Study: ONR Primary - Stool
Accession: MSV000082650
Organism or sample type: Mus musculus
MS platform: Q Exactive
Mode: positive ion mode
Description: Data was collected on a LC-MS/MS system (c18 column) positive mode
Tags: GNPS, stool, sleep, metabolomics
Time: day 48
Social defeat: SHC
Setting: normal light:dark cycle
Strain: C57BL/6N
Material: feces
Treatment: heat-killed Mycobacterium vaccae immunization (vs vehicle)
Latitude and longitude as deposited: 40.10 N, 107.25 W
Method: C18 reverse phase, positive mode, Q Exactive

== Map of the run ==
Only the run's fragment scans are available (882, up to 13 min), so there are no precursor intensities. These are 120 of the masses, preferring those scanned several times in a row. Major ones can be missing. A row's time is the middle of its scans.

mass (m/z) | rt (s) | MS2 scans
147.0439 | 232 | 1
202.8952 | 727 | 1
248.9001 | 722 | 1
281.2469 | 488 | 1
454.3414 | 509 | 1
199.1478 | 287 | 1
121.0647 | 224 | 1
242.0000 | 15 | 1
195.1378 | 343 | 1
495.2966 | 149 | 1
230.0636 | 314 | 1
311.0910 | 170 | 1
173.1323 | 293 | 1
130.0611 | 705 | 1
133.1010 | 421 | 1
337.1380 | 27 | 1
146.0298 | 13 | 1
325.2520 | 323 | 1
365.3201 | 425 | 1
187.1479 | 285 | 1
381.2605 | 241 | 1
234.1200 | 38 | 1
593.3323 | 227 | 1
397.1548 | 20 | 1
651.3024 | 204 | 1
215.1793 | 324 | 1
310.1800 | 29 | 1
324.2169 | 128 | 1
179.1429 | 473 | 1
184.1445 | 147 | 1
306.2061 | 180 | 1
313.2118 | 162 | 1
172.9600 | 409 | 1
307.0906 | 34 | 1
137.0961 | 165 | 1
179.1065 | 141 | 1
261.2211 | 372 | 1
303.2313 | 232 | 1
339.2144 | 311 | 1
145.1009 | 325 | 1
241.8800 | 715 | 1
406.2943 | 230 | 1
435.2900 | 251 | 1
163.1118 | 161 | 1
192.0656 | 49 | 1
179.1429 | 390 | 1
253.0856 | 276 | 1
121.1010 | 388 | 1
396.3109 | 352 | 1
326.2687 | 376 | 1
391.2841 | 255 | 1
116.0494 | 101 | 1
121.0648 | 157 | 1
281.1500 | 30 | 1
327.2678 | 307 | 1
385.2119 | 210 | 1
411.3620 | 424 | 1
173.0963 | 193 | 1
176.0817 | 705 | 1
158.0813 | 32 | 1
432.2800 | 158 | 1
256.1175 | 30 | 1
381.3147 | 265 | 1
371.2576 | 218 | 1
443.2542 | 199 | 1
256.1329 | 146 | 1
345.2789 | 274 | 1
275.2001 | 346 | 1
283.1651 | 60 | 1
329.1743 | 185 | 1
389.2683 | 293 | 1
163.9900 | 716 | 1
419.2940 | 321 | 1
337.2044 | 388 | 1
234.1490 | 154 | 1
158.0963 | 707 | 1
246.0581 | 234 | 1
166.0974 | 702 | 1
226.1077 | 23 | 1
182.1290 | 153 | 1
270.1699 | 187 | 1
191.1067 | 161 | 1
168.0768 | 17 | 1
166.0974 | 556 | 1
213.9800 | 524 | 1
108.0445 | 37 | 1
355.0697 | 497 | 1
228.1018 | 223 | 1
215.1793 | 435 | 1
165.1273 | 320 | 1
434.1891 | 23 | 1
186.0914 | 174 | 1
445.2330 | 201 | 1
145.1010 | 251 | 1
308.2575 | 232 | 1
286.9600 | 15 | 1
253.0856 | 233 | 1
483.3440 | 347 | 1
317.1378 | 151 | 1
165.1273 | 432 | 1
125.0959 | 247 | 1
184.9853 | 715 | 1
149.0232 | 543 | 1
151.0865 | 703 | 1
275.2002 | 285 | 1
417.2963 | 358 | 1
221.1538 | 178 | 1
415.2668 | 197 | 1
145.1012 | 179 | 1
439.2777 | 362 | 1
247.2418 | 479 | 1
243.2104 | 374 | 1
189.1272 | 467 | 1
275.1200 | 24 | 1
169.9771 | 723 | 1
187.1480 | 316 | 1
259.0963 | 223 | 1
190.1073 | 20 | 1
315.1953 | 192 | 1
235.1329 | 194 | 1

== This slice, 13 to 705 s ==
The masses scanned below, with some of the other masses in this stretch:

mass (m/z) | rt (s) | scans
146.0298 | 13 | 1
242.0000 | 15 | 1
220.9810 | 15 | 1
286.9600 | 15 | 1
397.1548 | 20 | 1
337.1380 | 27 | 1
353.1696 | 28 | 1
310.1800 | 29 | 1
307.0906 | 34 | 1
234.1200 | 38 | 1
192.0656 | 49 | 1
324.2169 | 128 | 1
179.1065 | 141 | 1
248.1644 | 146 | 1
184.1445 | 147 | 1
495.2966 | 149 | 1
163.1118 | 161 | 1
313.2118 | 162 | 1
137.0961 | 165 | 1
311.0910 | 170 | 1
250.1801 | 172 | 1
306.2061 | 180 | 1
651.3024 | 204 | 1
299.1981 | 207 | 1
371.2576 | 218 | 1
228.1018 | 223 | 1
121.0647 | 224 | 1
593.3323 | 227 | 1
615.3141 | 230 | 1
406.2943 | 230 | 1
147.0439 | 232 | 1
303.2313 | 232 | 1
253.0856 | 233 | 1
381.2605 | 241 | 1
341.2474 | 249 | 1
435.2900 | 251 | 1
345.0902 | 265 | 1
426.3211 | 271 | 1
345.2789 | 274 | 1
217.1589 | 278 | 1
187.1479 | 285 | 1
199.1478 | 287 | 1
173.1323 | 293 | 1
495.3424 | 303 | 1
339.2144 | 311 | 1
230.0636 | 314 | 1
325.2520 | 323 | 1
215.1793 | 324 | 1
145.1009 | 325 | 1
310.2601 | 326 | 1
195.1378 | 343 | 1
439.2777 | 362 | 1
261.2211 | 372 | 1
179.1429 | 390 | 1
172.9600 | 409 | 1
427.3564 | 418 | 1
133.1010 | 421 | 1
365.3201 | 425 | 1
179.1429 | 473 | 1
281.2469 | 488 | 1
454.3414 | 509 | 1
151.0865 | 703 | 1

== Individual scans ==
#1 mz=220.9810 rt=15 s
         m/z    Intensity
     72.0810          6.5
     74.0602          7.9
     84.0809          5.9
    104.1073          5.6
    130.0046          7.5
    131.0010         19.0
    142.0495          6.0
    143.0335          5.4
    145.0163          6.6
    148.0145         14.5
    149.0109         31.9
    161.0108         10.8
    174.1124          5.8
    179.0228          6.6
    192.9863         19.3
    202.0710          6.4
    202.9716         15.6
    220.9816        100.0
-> Neutral losses: H2O to 202.9716, CO to 192.9863. Formula: undetermined. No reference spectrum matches.

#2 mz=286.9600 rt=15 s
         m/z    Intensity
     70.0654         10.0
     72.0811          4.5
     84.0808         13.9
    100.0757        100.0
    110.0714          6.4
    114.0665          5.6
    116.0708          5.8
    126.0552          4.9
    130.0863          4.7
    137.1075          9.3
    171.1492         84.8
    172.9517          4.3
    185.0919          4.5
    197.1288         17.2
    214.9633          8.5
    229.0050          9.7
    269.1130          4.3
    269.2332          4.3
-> By mass alone: 84.0808 C5H10N+, 70.0654 C4H8N+. Formula: undetermined. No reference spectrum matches.

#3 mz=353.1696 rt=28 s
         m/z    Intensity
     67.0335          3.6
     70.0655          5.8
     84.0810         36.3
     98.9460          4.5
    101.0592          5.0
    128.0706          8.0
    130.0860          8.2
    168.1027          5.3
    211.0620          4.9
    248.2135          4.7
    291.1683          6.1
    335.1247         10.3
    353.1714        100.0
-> By mass alone: 168.1027 C9H14NO2+, 128.0706 C6H10NO2+, 84.0810 C5H10N+, 70.0655 C4H8N+. Possible markers: 84.0810 (lysine or pipecolate immonium), 70.0655 (proline immonium). Tentative formulas, best first: C17H25N2O6+ 0.15. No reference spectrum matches.

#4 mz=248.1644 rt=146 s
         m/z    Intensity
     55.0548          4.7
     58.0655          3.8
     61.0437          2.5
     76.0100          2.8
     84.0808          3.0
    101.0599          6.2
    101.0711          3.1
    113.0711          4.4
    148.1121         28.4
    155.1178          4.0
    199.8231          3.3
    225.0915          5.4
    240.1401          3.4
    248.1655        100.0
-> Tentative composition C15H22NO2+.
Peak formulas, by exact mass: 248.1655 C15H22NO2+ precursor | 148.1121 C10H14N+ | 101.0599 C5H9O2+ | 84.0808 C5H10N+ | 58.0655 C3H8N+ | 55.0548 C4H7+

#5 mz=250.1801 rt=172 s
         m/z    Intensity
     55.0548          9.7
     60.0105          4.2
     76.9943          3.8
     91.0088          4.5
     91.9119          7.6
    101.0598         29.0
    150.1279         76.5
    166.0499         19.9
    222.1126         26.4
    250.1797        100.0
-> Tentative composition C15H24NO2+. This ion alone may not settle the call.
Peak formulas, by exact mass: 250.1797 C15H24NO2+ precursor | 150.1279 C10H16N+ | 101.0598 C5H9O2+ | 55.0548 C4H7+

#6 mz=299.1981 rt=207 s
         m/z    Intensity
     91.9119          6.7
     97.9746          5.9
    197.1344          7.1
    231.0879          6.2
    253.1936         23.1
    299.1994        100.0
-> Tentative composition C18H28NaO2+.

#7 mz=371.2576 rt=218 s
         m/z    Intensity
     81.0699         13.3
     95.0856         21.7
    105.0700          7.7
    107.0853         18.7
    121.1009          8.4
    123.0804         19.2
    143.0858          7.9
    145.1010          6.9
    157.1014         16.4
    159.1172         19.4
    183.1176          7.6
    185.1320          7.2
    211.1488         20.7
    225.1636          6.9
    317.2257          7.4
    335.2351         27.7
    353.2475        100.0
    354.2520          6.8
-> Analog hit: Hyodeoxycholic acid | CC(CCC(=O)O)C1CCC2C3CC(O)C4CC(O)CCC4(C)C3CCC12C | [M+H-H2O]+ | delta -4.0313 | -H4. (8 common, 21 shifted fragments) Ion formula C24H35O3+. Treat the relationship as a lead only.
Peak formulas, by exact mass: 353.2475 C24H33O2+ (H2O lost) | 317.2257 C24H29+ (3 H2O lost) | 225.1636 C17H21+ | 211.1488 C16H19+ | 185.1320 C14H17+ | 183.1176 C14H15+ | 159.1172 C12H15+ | 157.1014 C12H13+ | 145.1010 C11H13+ | 143.0858 C11H11+ | 121.1009 C9H13+ | 107.0853 C8H11+ | 105.0700 C8H9+ | 95.0856 C7H11+ | 81.0699 C6H9+

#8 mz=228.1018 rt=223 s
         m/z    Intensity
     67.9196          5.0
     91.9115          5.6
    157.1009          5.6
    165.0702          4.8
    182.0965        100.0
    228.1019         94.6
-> C14H14NO2+; most likely C14H13NO2 as [M+H]+. No structure assigned.
Peak formulas, by exact mass: 228.1019 C14H14NO2+ precursor | 182.0965 C13H12N+ (CH2O2 lost) | 165.0702 C13H9+ (CH5NO2 lost) | 157.1009 C12H13+ (C2HNO2 lost)

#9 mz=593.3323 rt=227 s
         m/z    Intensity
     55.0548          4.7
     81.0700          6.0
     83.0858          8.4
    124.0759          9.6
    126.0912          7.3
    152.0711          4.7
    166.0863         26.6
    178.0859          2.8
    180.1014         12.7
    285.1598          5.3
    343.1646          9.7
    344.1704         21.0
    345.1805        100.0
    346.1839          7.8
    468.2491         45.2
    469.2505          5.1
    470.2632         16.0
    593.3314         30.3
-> C33H45N4O6+; most likely C33H44N4O6 as [M+H]+. No structure assigned.
Peak formulas, by exact mass: 593.3314 C33H45N4O6+ precursor | 468.2491 C26H34N3O5+ | 345.1805 C19H25N2O4+ | 344.1704 C14H24N4O6+• | 343.1646 C19H23N2O4+ | 285.1598 C17H21N2O2+ | 180.1014 C10H14NO2+ | 166.0863 C9H12NO2+ | 152.0711 C8H10NO2+ | 126.0912 C7H12NO+ | 124.0759 C7H10NO+ | 83.0858 C6H11+ | 81.0700 C6H9+ | 55.0548 C4H7+
Chance of each structure for C33H44N4O6 [M+H]+: Urobilinogen, CCC1=C(C)C(Cc2[nH]c(Cc3[nH]c(CC4NC(=O)C(C)=C4CC)c(C)c3CCC(=O)O)c(CCC(=O)O)c2C)NC1=O, p=0.53 | other, p=0.47

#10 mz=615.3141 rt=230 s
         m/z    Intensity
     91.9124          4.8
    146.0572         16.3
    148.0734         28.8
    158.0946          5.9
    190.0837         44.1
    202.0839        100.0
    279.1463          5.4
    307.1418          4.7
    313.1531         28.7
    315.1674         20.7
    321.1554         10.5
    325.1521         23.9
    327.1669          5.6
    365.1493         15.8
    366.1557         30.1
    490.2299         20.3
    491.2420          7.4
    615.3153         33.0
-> Comes out with scan 9, and together they fit one molecule, C33H44N4O6, as [M+H]+ there and [M+Na]+ here. Tentatively Urobilinogen, CCC1=C(C)C(Cc2[nH]c(Cc3[nH]c(CC4NC(=O)C(C)=C4CC)c(C)c3CCC(=O)O)c(CCC(=O)O)c2C)NC1=O (C33H44N4O6, [M+Na]+).
Peak formulas, by exact mass: 615.3153 C33H44N4NaO6+ precursor | 490.2299 C26H33N3NaO5+ | 366.1557 C19H23N2NaO4+• | 365.1493 C21H21N2O4+ | 321.1554 C15H21N4O4+ | 313.1531 C16H22N2NaO3+ | 307.1418 C17H20N2NaO2+ | 202.0839 C10H13NNaO2+ | 190.0837 C9H13NNaO2+ | 158.0946 C9H13NNa+ | 148.0734 C7H11NNaO+ | 146.0572 C7H9NNaO+
Chance of each structure for C33H44N4O6 [M+Na]+: Urobilinogen, CCC1=C(C)C(Cc2[nH]c(Cc3[nH]c(CC4NC(=O)C(C)=C4CC)c(C)c3CCC(=O)O)c(CCC(=O)O)c2C)NC1=O, p=0.63 | CCC1=C(C)C(Cc2[nH]c(Cc3[nH]c(CC4NC(=O)C(CC)=C4C)c(C)c3CCC(=O)O)c(CCC(=O)O)c2C)NC1=O, p=0.04 | other, p=0.33

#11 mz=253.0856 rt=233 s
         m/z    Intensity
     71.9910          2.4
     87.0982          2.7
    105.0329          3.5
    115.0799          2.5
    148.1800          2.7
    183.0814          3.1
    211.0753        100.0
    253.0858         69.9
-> Composition C16H13O3+; not identified further.
Peak formulas, by exact mass: 253.0858 C16H13O3+ precursor | 211.0753 C14H11O2+ (C2H2O lost)
Chance of each structure for C16H12O3 [M+H]+: (2-phenyl-1-benzofuran-6-yl) acetate, CC(=O)Oc1ccc2cc(-c3ccccc3)oc2c1, p=0.11 | (3-phenyl-1-benzofuran-5-yl) acetate, CC(=O)Oc1ccc2occ(-c3ccccc3)c2c1, p=0.06 | other, p=0.83

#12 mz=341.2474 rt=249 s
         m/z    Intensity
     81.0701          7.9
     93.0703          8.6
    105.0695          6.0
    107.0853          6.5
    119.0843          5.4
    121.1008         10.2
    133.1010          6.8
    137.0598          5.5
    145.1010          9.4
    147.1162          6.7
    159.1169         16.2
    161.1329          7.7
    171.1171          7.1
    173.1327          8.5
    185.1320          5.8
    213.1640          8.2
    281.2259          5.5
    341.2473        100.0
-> C23H33O2+; most likely C23H36O4 as [M+H-2H2O]+. No structure assigned.
Peak formulas, by exact mass: 341.2473 C23H33O2+ precursor | 281.2259 C21H29+ (C2H4O2 lost) | 213.1640 C16H21+ | 185.1320 C14H17+ | 173.1327 C13H17+ | 171.1171 C13H15+ | 161.1329 C12H17+ | 159.1169 C12H15+ | 147.1162 C11H15+ | 145.1010 C11H13+ | 137.0598 C8H9O2+ | 133.1010 C10H13+ | 121.1008 C9H13+ | 107.0853 C8H11+ | 105.0695 C8H9+ | 93.0703 C7H9+ | 81.0701 C6H9+
Chance of each structure for C23H36O4 [M+H-2H2O]+: CC(CC(=O)O)C1CCC2C3C=CC4CC(O)CCC4(C)C3CC(O)C12C, p=0.08 | CC(CC(=O)O)C1C=CC2C3C(O)CC4CC(O)CCC4(C)C3CCC12C (in silico), p=0.05 | other, p=0.87

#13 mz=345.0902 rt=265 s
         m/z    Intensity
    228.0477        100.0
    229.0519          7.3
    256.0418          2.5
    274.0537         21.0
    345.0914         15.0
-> Formula only (level 4): C17H16N2O4S, [M+H]+.
Peak formulas, by exact mass: 345.0914 C17H17N2O4S+ precursor | 274.0537 C14H12NO3S+ (C3H5NO lost) | 228.0477 C13H10NOS+

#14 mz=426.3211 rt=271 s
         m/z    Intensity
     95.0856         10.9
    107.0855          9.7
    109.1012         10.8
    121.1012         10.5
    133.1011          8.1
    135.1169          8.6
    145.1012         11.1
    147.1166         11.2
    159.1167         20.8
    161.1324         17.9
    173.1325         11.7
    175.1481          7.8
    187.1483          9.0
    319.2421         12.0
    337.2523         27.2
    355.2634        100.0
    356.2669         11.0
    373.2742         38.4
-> C24H40O5, [M+NH4]+: cholic acid or an isomer (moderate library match). CC(CCC(=O)O)C1CCC2C3C(O)CC4CC(O)CCC4(C)C3CC(O)C12C.
Peak formulas, by exact mass: 373.2742 C24H37O3+ (2 H2O + NH3 lost) | 355.2634 C24H35O2+ | 337.2523 C24H33O+ | 187.1483 C14H19+ | 175.1481 C13H19+ | 173.1325 C13H17+ | 161.1324 C12H17+ | 159.1167 C12H15+ | 147.1166 C11H15+ | 145.1012 C11H13+ | 135.1169 C10H15+ | 133.1011 C10H13+ | 121.1012 C9H13+ | 109.1012 C8H13+ | 107.0855 C8H11+ | 95.0856 C7H11+

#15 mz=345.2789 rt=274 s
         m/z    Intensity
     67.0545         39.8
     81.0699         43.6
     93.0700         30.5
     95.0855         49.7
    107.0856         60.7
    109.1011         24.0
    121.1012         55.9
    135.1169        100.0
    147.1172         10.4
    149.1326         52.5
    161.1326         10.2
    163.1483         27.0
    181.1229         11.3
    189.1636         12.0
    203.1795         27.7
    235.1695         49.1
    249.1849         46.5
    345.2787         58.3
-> Composition C23H37O2+; not identified further.
Peak formulas, by exact mass: 345.2787 C23H37O2+ precursor | 249.1849 C16H25O2+ (C7H12 lost) | 235.1695 C15H23O2+ | 203.1795 C15H23+ | 189.1636 C14H21+ | 181.1229 C11H17O2+ | 163.1483 C12H19+ | 161.1326 C12H17+ | 149.1326 C11H17+ | 147.1172 C11H15+ | 135.1169 C10H15+ | 121.1012 C9H13+ | 109.1011 C8H13+ | 107.0856 C8H11+ | 95.0855 C7H11+ | 93.0700 C7H9+ | 81.0699 C6H9+ | 67.0545 C5H7+
Chance of each structure: CC(CCC(=O)O)C1CCC2C1CCC1C2CCC2CC(O)CCC21C as [M+H-H2O]+, p=0.13 | CC(CCC(=O)O)C1CCC2C3CCC4CC(O)CCC4C3CCC12C as [M+H-H2O]+, p=0.09 | Cardanolide, CC12CCCCC1CCC1C2CCC2(C)C(C3COC(=O)C3)CCC12 as [M+H]+, p=0.03 | other, p=0.75

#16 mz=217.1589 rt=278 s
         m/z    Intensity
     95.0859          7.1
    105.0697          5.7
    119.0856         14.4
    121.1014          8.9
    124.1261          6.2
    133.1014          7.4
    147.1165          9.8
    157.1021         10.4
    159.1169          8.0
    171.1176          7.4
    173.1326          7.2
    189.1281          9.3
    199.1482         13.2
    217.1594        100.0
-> Composition C15H21O+; not identified further.
Peak formulas, by exact mass: 217.1594 C15H21O+ precursor | 199.1482 C15H19+ (H2O lost) | 189.1281 C13H17O+ (C2H4 lost) | 173.1326 C13H17+ (C2H4O lost) | 171.1176 C13H15+ (C2H6O lost) | 159.1169 C12H15+ (C3H6O lost) | 157.1021 C12H13+ (C3H8O lost) | 147.1165 C11H15+ (C4H6O lost) | 133.1014 C10H13+ (C5H8O lost) | 121.1014 C9H13+ (C6H8O lost) | 119.0856 C9H11+ (C6H10O lost) | 105.0697 C8H9+ | 95.0859 C7H11+

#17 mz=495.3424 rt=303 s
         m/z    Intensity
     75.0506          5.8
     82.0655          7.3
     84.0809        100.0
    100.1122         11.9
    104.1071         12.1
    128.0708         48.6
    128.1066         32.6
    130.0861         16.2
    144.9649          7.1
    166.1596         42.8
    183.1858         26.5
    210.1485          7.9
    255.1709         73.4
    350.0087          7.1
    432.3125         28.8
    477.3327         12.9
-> Composition C27H47N2O6+; not identified further.
Peak formulas, by exact mass: 477.3327 C27H45N2O5+ (H2O lost) | 432.3125 C26H42NO4+ (CH5NO2 lost) | 255.1709 C13H23N2O3+ | 210.1485 C12H20NO2+ | 183.1858 C11H23N2+ | 166.1596 C11H20N+ | 130.0861 C6H12NO2+ | 128.1066 C7H14NO+ | 128.0708 C6H10NO2+ | 104.1071 C5H14NO+ | 100.1122 C6H14N+ | 84.0809 C5H10N+ | 82.0655 C5H8N+

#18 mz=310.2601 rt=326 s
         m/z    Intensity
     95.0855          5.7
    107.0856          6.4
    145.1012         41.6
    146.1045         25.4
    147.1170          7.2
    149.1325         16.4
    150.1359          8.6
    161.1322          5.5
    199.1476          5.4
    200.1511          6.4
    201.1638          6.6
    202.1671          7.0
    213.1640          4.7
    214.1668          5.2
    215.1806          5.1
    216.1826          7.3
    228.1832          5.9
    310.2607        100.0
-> By mass alone: 107.0856 C8H11+, 95.0855 C7H11+. Formula: undetermined. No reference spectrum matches.

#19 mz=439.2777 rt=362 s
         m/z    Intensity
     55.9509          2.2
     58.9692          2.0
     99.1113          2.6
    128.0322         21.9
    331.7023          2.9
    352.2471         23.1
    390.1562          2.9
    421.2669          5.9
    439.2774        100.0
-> C21H40N2NaO6+; most likely C21H40N2O6 as [M+Na]+. No structure assigned.
Peak formulas, by exact mass: 439.2774 C21H40N2NaO6+ precursor | 421.2669 C21H38N2NaO5+ (H2O lost) | 128.0322 C3H7NNaO3+
Chance of each structure for C21H40N2O6 [M+Na]+: CCCCCCCCCCCCCC(O)CC(=O)NCC(=O)NC(CO)C(=O)O (in silico), p=0.07 | CC(C)CCCCCCCCCCC(O)CC(=O)NCC(=O)NC(CO)C(=O)O (in silico), p=0.05 | other, p=0.88

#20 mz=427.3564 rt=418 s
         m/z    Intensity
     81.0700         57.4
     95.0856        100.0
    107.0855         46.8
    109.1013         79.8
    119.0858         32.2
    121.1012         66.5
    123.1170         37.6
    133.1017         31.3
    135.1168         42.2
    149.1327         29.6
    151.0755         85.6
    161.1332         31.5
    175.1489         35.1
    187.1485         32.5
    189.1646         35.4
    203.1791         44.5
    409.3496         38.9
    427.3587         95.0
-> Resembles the [M+H-2H2O]+ spectrum of Protopanaxadiol (CC(C)=CCCC(C)(O)C1CCC2(C)C1C(O)CC1C3(C)CCC(O)C(C)(C)C3CCC12C, m/z 425.3778); the precursor differs by +O -CH2. (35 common, 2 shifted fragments) That gives C29H47O2+. The scaffold is a hypothesis.
Peak formulas, by exact mass: 427.3587 C29H47O2+ precursor | 203.1791 C15H23+ | 189.1646 C14H21+ | 187.1485 C14H19+ | 175.1489 C13H19+ | 161.1332 C12H17+ | 149.1327 C11H17+ | 135.1168 C10H15+ | 133.1017 C10H13+ | 123.1170 C9H15+ | 121.1012 C9H13+ | 119.0858 C9H11+ | 109.1013 C8H13+ | 107.0855 C8H11+ | 95.0856 C7H11+ | 81.0700 C6H9+

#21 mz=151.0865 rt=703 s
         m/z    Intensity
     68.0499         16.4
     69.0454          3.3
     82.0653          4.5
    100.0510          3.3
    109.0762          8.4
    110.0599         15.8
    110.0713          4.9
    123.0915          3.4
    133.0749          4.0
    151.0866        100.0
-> Composition C8H11N2O+; not identified further.
Peak formulas, by exact mass: 151.0866 C8H11N2O+ precursor | 123.0915 C7H11N2+ (CO lost) | 110.0599 C6H8NO+ (C2H3N lost) | 109.0762 C6H9N2+ (C2H2O lost) | 82.0653 C5H8N+ (C3H3NO lost) | 69.0454 C3H5N2+ (C5H6O lost) | 68.0499 C4H6N+ (C4H5NO lost)

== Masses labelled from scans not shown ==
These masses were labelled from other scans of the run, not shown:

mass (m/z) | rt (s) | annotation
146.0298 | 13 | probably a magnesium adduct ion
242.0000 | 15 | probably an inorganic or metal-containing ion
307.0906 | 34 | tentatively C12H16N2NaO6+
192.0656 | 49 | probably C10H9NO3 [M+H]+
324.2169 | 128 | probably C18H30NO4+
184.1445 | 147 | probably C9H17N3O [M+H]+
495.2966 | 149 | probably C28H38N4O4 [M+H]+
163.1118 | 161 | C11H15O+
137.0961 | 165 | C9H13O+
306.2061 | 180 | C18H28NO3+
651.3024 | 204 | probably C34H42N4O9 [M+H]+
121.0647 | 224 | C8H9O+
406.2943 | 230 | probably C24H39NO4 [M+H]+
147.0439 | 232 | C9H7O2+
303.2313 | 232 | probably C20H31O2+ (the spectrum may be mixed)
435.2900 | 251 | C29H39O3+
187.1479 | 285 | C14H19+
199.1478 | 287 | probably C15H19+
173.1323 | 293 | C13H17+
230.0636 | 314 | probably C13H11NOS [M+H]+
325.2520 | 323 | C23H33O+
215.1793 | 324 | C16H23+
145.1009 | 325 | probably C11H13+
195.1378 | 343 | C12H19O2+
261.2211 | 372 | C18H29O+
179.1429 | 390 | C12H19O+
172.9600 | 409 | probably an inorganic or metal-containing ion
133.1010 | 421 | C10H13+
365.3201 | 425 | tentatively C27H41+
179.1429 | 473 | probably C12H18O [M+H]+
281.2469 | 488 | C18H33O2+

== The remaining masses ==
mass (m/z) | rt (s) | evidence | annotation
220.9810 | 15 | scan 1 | not assigned
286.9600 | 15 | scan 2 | not assigned
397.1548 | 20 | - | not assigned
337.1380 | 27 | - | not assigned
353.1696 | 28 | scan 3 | not assigned
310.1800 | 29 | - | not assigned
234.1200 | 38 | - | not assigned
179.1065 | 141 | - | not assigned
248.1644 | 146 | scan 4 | tentatively C15H22NO2+
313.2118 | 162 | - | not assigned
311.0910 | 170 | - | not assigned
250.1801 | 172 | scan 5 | tentatively C15H24NO2+
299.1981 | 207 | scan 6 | tentatively C18H28NaO2+
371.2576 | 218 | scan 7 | C24H35O3+
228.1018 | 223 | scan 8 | probably C14H13NO2 [M+H]+
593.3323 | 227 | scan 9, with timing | probably [M+H]+ of the molecule that gives 615.3141 (tentatively Urobilinogen)
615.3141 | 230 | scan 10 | tentatively Urobilinogen, C33H44N4O6 [M+Na]+
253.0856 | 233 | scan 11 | C16H13O3+
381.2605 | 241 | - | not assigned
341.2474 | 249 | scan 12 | probably C23H36O4 [M+H-2H2O]+
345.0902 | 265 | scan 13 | probably C17H16N2O4S [M+H]+
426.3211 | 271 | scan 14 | tentatively cholic acid or an isomer, C24H40O5 [M+NH4]+
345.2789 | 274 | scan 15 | C23H37O2+
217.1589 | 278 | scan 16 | C15H21O+
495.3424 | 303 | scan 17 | C27H47N2O6+
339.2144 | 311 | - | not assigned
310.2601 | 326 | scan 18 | not assigned
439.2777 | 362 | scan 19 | probably C21H40N2O6 [M+Na]+
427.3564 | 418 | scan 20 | C29H47O2+
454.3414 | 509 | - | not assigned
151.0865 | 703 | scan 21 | C8H11N2O+

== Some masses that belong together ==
- At 230 s, 2 masses probably come from one molecule, tentatively Urobilinogen (C33H44N4O6): 615.3141 [M+Na]+ and 593.3323 [M+H]+.